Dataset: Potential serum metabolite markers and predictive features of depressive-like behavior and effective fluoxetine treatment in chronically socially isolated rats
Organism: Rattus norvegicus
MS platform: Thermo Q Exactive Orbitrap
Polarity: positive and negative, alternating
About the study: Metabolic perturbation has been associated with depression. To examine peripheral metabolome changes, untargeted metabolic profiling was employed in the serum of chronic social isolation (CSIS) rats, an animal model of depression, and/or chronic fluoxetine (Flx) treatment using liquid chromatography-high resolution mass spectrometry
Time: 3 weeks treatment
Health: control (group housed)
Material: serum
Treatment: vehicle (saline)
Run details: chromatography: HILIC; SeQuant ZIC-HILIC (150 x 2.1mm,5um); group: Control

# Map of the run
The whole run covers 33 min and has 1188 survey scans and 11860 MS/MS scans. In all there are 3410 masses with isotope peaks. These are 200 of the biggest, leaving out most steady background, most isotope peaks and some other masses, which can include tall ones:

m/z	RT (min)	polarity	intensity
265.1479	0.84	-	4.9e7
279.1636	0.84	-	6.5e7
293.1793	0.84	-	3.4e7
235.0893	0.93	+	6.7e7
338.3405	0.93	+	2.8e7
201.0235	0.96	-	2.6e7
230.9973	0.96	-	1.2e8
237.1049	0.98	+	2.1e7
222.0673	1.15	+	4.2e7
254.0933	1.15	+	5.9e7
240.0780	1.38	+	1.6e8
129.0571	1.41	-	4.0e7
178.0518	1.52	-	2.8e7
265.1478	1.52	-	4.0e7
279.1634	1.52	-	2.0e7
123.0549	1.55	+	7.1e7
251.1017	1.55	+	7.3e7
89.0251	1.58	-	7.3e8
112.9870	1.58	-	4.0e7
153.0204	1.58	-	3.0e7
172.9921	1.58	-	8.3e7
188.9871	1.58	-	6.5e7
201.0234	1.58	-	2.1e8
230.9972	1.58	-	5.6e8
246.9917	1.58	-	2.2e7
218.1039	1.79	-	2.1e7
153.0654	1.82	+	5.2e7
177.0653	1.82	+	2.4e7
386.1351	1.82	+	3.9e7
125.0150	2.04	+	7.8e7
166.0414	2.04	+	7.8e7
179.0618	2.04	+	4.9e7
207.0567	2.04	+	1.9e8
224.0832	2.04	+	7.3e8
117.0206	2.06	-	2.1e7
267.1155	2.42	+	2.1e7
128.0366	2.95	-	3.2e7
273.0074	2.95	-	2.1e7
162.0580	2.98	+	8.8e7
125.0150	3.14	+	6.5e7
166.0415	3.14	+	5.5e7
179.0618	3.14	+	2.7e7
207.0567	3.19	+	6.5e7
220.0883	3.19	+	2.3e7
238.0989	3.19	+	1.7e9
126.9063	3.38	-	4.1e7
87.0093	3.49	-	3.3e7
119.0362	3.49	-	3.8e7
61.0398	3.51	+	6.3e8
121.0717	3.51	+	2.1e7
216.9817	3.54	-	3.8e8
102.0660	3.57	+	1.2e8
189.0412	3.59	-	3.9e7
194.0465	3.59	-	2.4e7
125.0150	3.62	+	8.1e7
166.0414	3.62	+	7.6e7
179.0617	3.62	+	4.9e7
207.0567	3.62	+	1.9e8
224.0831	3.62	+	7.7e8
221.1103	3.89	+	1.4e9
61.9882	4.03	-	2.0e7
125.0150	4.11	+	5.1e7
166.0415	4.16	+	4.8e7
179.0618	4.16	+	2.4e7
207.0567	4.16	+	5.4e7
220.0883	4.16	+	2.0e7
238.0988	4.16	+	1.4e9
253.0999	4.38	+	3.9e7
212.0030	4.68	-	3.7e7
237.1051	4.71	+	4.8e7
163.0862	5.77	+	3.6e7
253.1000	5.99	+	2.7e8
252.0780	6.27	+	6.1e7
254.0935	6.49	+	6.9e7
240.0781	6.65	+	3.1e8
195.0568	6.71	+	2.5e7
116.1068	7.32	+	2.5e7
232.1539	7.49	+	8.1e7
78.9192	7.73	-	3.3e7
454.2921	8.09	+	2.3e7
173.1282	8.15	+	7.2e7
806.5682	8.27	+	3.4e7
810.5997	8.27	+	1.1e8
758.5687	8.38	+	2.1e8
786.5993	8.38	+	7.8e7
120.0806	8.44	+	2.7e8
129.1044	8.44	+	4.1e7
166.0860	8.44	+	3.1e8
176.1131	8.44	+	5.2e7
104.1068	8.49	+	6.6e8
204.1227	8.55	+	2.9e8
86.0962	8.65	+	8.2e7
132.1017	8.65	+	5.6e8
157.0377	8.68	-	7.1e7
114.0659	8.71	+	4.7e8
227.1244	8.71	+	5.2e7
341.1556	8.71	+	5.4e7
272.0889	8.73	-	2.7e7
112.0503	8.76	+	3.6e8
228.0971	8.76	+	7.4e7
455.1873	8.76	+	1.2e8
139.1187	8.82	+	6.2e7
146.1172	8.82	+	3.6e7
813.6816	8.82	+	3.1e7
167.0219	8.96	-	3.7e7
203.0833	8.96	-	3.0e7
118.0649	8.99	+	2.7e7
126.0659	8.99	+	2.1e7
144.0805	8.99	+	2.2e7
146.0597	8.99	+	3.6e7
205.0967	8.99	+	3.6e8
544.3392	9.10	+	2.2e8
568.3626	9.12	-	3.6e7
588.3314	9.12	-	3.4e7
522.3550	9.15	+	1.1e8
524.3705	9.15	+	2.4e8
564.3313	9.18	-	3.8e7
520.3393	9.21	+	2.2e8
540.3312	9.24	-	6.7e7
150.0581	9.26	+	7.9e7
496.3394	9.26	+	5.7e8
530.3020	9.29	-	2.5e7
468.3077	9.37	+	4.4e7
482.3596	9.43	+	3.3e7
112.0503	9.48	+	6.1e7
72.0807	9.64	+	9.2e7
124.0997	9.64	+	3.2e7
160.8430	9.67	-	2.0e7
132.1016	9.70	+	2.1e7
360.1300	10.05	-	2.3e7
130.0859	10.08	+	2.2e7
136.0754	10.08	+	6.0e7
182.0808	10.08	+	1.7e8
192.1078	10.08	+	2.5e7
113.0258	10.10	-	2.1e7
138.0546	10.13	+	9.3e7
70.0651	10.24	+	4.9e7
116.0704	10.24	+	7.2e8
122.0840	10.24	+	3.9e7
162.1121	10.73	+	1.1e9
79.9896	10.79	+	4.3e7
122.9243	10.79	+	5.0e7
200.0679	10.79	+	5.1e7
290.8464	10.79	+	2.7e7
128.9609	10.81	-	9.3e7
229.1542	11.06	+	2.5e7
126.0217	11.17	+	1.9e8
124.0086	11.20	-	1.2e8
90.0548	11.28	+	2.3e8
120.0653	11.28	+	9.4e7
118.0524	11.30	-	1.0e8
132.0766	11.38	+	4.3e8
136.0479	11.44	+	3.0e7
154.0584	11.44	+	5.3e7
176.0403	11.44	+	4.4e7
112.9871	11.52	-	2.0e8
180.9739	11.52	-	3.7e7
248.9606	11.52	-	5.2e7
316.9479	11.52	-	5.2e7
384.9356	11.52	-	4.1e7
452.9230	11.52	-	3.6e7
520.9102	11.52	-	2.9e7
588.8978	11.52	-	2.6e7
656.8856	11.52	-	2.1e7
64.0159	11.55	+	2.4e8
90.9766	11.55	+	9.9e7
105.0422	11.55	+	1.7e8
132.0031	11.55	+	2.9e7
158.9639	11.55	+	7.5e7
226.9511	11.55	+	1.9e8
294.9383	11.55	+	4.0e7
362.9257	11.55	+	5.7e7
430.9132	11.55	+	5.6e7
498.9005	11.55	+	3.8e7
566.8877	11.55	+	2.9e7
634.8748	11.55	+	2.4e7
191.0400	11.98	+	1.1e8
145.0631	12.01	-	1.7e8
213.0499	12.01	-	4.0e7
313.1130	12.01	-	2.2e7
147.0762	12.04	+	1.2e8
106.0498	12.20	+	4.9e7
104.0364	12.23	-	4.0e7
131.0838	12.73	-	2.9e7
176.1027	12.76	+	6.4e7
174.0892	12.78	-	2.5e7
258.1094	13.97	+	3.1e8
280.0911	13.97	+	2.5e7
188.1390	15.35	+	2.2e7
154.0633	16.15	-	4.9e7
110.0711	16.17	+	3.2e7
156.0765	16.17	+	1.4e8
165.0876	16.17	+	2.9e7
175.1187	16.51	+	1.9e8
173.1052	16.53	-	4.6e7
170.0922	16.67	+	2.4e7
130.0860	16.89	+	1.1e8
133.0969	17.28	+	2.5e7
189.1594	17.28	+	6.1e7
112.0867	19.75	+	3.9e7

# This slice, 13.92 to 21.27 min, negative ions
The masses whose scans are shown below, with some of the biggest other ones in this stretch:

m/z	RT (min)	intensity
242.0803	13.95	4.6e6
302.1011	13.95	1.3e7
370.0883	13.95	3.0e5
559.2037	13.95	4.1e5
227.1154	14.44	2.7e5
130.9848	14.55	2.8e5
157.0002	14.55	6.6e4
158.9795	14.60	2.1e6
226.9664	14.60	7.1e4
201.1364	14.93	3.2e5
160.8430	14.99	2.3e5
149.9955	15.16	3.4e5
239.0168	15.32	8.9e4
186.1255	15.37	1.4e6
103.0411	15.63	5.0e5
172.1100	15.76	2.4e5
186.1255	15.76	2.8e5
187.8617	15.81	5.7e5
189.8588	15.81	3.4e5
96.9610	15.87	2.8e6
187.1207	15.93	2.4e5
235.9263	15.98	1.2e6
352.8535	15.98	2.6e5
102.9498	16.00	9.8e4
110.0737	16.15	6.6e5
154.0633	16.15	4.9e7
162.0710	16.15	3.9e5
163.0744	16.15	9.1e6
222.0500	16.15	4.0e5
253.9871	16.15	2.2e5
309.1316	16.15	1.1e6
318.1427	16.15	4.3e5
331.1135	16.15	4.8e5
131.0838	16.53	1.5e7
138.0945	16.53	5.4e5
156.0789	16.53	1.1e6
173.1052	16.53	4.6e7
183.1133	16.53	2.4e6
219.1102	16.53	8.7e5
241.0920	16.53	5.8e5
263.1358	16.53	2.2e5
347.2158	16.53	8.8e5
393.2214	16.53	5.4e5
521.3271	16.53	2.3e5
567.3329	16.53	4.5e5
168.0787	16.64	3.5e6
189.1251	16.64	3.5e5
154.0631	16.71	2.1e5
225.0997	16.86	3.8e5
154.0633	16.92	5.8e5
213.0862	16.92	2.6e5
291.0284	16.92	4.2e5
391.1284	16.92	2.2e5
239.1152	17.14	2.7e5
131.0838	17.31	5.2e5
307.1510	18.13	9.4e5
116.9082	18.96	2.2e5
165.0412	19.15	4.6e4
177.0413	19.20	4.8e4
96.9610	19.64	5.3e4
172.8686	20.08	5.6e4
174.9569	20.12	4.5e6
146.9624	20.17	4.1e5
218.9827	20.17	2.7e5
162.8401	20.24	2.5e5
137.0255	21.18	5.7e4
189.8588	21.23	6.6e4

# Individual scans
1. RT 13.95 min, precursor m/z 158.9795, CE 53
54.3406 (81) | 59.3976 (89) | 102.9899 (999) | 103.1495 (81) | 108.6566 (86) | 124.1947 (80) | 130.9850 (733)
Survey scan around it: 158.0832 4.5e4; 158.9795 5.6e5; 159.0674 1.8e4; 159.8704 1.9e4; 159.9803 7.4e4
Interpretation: Reads as inorganic or metal-containing ion. A better scan would help confirm this. Estimated probability 0.78.

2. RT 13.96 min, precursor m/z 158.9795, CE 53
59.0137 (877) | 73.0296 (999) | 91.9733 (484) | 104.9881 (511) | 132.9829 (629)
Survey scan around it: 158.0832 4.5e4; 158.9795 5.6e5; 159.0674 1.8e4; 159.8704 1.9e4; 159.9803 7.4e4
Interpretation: Reads as inorganic or metal-containing ion. A better scan would help confirm this. Estimated probability 0.78.

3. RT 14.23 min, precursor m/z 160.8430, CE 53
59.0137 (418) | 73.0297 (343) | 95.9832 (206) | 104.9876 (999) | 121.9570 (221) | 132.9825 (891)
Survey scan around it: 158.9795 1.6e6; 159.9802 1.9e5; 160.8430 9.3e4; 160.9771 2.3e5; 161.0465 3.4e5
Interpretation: Reads as inorganic or metal-containing ion. Estimated probability 0.80. The spectrum may be mixed.

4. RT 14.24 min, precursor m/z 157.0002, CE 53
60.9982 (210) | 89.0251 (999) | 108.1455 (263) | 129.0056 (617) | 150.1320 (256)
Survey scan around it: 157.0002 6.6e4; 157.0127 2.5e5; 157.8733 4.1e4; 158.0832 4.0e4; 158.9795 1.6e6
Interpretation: Losses from the precursor: CO to 129.0056. The spectrum may be mixed.

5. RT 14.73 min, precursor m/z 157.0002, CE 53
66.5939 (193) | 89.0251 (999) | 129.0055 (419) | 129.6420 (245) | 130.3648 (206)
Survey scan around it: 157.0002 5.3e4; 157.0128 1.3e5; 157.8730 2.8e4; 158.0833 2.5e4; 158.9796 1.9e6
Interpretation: Likely magnesium adduct ion: MgC5HN4O-. Estimated probability 0.54. The spectrum may be mixed.

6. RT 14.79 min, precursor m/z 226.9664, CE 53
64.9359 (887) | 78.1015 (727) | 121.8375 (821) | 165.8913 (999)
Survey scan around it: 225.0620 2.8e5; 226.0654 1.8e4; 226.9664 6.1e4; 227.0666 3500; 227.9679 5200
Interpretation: Reads as inorganic or metal-containing ion. Estimated probability 0.65.

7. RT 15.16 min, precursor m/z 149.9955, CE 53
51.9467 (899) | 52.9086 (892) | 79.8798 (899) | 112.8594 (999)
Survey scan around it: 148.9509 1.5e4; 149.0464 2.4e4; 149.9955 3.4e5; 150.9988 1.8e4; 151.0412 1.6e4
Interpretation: Reads as inorganic or metal-containing ion. Estimated probability 0.65.

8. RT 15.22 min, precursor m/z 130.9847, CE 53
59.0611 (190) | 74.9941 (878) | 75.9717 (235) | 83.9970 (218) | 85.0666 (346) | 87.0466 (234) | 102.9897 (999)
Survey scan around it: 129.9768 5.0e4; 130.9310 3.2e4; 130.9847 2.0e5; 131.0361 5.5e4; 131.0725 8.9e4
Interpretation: Losses from the precursor: CO to 102.9897.

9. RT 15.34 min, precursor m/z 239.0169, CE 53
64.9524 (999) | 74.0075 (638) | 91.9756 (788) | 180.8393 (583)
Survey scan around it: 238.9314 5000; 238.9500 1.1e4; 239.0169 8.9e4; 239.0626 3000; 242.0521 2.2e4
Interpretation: Cystine, NC(CSSCC(N)C(=O)O)C(=O)O; C6H12N2O4S2, [M-H]-. No standard was run. Estimated probability 0.93.
Ranked candidates for C6H12N2O4S2 [M-H]-:
Cystine, NC(CSSCC(N)C(=O)O)C(=O)O: 93%
other: 7%
Annotated peaks:
64.9524 HS2-
74.0075 C2H4NS-

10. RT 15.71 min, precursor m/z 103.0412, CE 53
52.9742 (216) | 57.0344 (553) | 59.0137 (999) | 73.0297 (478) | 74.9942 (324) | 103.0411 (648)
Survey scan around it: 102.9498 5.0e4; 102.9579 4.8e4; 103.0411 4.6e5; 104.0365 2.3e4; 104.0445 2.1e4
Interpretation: No annotation.

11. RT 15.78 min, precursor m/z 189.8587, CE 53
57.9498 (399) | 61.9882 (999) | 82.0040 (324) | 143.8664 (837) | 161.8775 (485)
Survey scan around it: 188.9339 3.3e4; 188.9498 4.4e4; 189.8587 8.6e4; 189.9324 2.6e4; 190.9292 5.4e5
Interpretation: Reads as inorganic or metal-containing ion. Estimated probability 0.65.

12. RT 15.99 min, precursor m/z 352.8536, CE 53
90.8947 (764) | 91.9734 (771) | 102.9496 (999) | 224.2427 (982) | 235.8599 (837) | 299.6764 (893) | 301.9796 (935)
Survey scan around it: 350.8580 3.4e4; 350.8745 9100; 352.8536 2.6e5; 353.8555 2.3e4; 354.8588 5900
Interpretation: Reads as inorganic or metal-containing ion. Estimated probability 0.65.

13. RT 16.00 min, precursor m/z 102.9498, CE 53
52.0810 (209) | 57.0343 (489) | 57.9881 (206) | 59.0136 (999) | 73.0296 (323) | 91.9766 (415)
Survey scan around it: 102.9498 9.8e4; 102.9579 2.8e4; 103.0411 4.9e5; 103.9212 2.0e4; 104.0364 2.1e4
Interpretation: Unknown. The spectrum may be mixed.

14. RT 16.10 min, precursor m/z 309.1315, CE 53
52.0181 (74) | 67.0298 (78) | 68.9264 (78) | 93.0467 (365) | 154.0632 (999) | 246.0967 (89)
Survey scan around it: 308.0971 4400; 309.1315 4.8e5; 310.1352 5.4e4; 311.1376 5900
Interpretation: Composition C12H17N6O4-; not identified further. Estimated probability 0.95. Class: Carboxylic acids and derivatives. This ion alone may not settle the call.
Annotated peaks:
67.0298 C3H3N2-
93.0467 C5H5N2-
154.0632 C6H8N3O2-

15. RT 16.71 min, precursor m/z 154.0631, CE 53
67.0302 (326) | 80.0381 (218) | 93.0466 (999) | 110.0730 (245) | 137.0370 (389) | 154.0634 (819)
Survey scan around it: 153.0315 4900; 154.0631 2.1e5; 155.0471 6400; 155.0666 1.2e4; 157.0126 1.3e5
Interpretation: Composition C6H8N3O2-; not identified further. Estimated probability 0.92. Class: Carboxylic acids and derivatives.
Annotated peaks:
67.0302 C3H3N2- (loss of C3H5NO2)
80.0381 C4H4N2-•
93.0466 C5H5N2- (loss of CH3NO2)
110.0730 C5H8N3- (loss of CO2)
137.0370 C6H5N2O2- (loss of NH3)
154.0634 precursor

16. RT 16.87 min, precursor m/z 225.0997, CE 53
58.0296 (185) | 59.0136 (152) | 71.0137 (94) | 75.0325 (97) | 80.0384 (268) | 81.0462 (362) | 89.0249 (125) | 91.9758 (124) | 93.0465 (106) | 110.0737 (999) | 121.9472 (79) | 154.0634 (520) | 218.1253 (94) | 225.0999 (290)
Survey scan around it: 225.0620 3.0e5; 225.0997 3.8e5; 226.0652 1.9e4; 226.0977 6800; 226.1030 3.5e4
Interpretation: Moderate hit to Carnosine, C(=O)(O)C(Cc1cnc[nH]1)NC(=O)CCN; C9H14N4O3 as [M-H]-. The formula is firmer than the structure. (Peptidomimetics).
Annotated peaks:
58.0296 C2H4NO-
80.0384 C4H4N2-•
81.0462 C4H5N2-
93.0465 C5H5N2-
154.0634 C6H8N3O2- (loss of C3H5NO)
225.0999 precursor

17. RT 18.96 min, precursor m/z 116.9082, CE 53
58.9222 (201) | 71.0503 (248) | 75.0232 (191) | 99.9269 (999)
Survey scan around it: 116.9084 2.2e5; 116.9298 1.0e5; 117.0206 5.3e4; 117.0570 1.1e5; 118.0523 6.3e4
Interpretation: Reads as inorganic or metal-containing ion. Estimated probability 0.65. The spectrum may be mixed.

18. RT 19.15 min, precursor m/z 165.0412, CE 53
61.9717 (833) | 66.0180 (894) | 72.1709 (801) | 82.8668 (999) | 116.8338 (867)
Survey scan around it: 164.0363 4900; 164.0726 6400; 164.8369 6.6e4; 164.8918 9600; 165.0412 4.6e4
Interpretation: Best ion formula, uncertain: C6H5N4O2-. Much of the strong signal is not assigned to this ion. The spectrum may be mixed.

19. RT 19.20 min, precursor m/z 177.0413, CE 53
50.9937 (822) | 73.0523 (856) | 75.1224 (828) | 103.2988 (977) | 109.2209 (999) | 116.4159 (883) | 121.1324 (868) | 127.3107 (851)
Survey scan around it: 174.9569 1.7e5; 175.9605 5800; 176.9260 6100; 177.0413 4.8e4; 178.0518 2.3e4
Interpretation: Best ion formula, uncertain: C7H5N4O2-. Much of the strong signal is not assigned to this ion.

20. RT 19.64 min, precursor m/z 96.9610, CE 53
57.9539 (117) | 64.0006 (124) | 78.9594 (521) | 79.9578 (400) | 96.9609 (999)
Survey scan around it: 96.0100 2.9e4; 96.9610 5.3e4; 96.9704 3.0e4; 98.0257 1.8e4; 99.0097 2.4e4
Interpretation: Reads as inorganic or metal-containing ion. Estimated probability 0.65.

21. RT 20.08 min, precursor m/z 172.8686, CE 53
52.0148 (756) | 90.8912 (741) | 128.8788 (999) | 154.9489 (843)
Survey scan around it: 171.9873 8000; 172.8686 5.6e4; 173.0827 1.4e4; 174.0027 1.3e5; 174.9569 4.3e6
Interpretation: Reads as inorganic or metal-containing ion. Estimated probability 0.65.

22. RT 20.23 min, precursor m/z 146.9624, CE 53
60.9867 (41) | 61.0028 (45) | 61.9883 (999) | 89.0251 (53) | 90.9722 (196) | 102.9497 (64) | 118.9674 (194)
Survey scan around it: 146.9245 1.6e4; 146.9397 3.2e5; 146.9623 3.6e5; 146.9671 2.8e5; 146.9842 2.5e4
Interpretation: No confident match or formula. The spectrum may be mixed.

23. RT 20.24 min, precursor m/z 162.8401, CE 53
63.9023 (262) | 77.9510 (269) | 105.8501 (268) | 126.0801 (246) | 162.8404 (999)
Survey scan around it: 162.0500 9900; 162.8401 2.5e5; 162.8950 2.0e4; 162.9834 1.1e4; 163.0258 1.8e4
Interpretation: Reads as inorganic or metal-containing ion. Estimated probability 0.65.

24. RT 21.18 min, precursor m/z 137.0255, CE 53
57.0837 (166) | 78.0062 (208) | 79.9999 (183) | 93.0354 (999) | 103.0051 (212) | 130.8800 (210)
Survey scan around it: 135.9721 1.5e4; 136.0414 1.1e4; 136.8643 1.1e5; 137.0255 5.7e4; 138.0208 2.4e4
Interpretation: Losses from the precursor: CO2 to 93.0354. The spectrum may be mixed.

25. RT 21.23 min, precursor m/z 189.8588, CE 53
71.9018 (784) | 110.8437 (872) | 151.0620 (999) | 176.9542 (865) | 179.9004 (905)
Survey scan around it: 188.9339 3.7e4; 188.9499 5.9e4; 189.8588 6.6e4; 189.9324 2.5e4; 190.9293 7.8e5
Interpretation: Reads as inorganic or metal-containing ion. Estimated probability 0.65.

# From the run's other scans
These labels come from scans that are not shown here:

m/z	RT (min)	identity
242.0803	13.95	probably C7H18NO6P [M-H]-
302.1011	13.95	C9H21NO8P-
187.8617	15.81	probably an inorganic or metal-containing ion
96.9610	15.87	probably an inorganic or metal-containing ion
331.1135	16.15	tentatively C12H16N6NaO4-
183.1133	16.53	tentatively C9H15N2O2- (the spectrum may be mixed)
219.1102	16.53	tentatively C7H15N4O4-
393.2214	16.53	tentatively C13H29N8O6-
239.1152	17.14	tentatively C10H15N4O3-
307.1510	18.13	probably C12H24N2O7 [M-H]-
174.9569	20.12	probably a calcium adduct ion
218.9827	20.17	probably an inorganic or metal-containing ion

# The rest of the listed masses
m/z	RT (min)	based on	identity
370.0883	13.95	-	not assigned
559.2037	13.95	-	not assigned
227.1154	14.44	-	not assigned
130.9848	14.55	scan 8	not assigned
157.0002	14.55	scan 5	probably a magnesium adduct ion
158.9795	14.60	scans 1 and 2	probably an inorganic or metal-containing ion
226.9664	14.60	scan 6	probably an inorganic or metal-containing ion
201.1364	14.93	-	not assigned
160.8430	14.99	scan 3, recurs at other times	probably an inorganic or metal-containing ion (perhaps background, or a peak's tail)
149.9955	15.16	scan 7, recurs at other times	probably an inorganic or metal-containing ion (perhaps background, or a peak's tail)
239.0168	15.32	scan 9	Cystine, C6H12N2O4S2 [M-H]-
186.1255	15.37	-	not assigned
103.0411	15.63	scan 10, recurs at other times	not assigned (perhaps background, or a peak's tail)
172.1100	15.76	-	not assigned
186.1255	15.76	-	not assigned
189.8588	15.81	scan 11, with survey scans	probably an isotope peak of 187.8617
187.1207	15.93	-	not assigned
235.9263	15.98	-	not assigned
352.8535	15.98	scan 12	probably an inorganic or metal-containing ion
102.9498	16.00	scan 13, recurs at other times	not assigned (perhaps background, or a peak's tail)
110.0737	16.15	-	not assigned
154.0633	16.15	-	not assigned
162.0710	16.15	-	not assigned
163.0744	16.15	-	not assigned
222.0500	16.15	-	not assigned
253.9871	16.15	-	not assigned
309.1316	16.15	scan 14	probably C12H17N6O4-
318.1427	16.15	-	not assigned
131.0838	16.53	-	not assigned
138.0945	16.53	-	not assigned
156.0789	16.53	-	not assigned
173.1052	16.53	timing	probably [M-H]- of the molecule that gives 219.1102 (tentatively C6H14N4O2)
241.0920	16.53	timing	probably [M-H+HCOONa]- of the molecule that gives 219.1102 (tentatively C6H14N4O2)
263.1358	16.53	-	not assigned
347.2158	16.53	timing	probably [2M-H]- of the molecule that gives 219.1102 (tentatively C6H14N4O2)
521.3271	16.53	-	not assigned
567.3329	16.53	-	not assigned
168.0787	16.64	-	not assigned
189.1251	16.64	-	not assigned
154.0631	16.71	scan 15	C6H8N3O2-
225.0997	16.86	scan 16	tentatively Carnosine or an isomer, C9H14N4O3 [M-H]-
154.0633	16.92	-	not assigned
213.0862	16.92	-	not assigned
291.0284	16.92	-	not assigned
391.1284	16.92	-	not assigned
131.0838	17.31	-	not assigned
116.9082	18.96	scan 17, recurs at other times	probably an inorganic or metal-containing ion (perhaps background, or a peak's tail)
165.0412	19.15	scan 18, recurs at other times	tentatively C6H5N4O2- (the spectrum may be mixed) (perhaps background, or a peak's tail)
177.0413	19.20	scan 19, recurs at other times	tentatively C7H5N4O2- (the spectrum may be mixed) (perhaps background, or a peak's tail)
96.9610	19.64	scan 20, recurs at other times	probably an inorganic or metal-containing ion (perhaps background, or a peak's tail)
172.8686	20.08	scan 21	probably an inorganic or metal-containing ion
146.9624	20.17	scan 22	not assigned
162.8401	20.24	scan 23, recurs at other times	probably an inorganic or metal-containing ion (perhaps background, or a peak's tail)
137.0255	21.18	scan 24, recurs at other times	not assigned (perhaps background, or a peak's tail)
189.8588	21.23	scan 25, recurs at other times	probably an inorganic or metal-containing ion (perhaps background, or a peak's tail)

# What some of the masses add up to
- At 16.53 min, 4 masses probably come from one molecule, C6H14N4O2: 219.1102 [M+HCOO]-, 173.1052 [M-H]-, 241.0920 [M-H+HCOONa]- and 347.2158 [2M-H]-.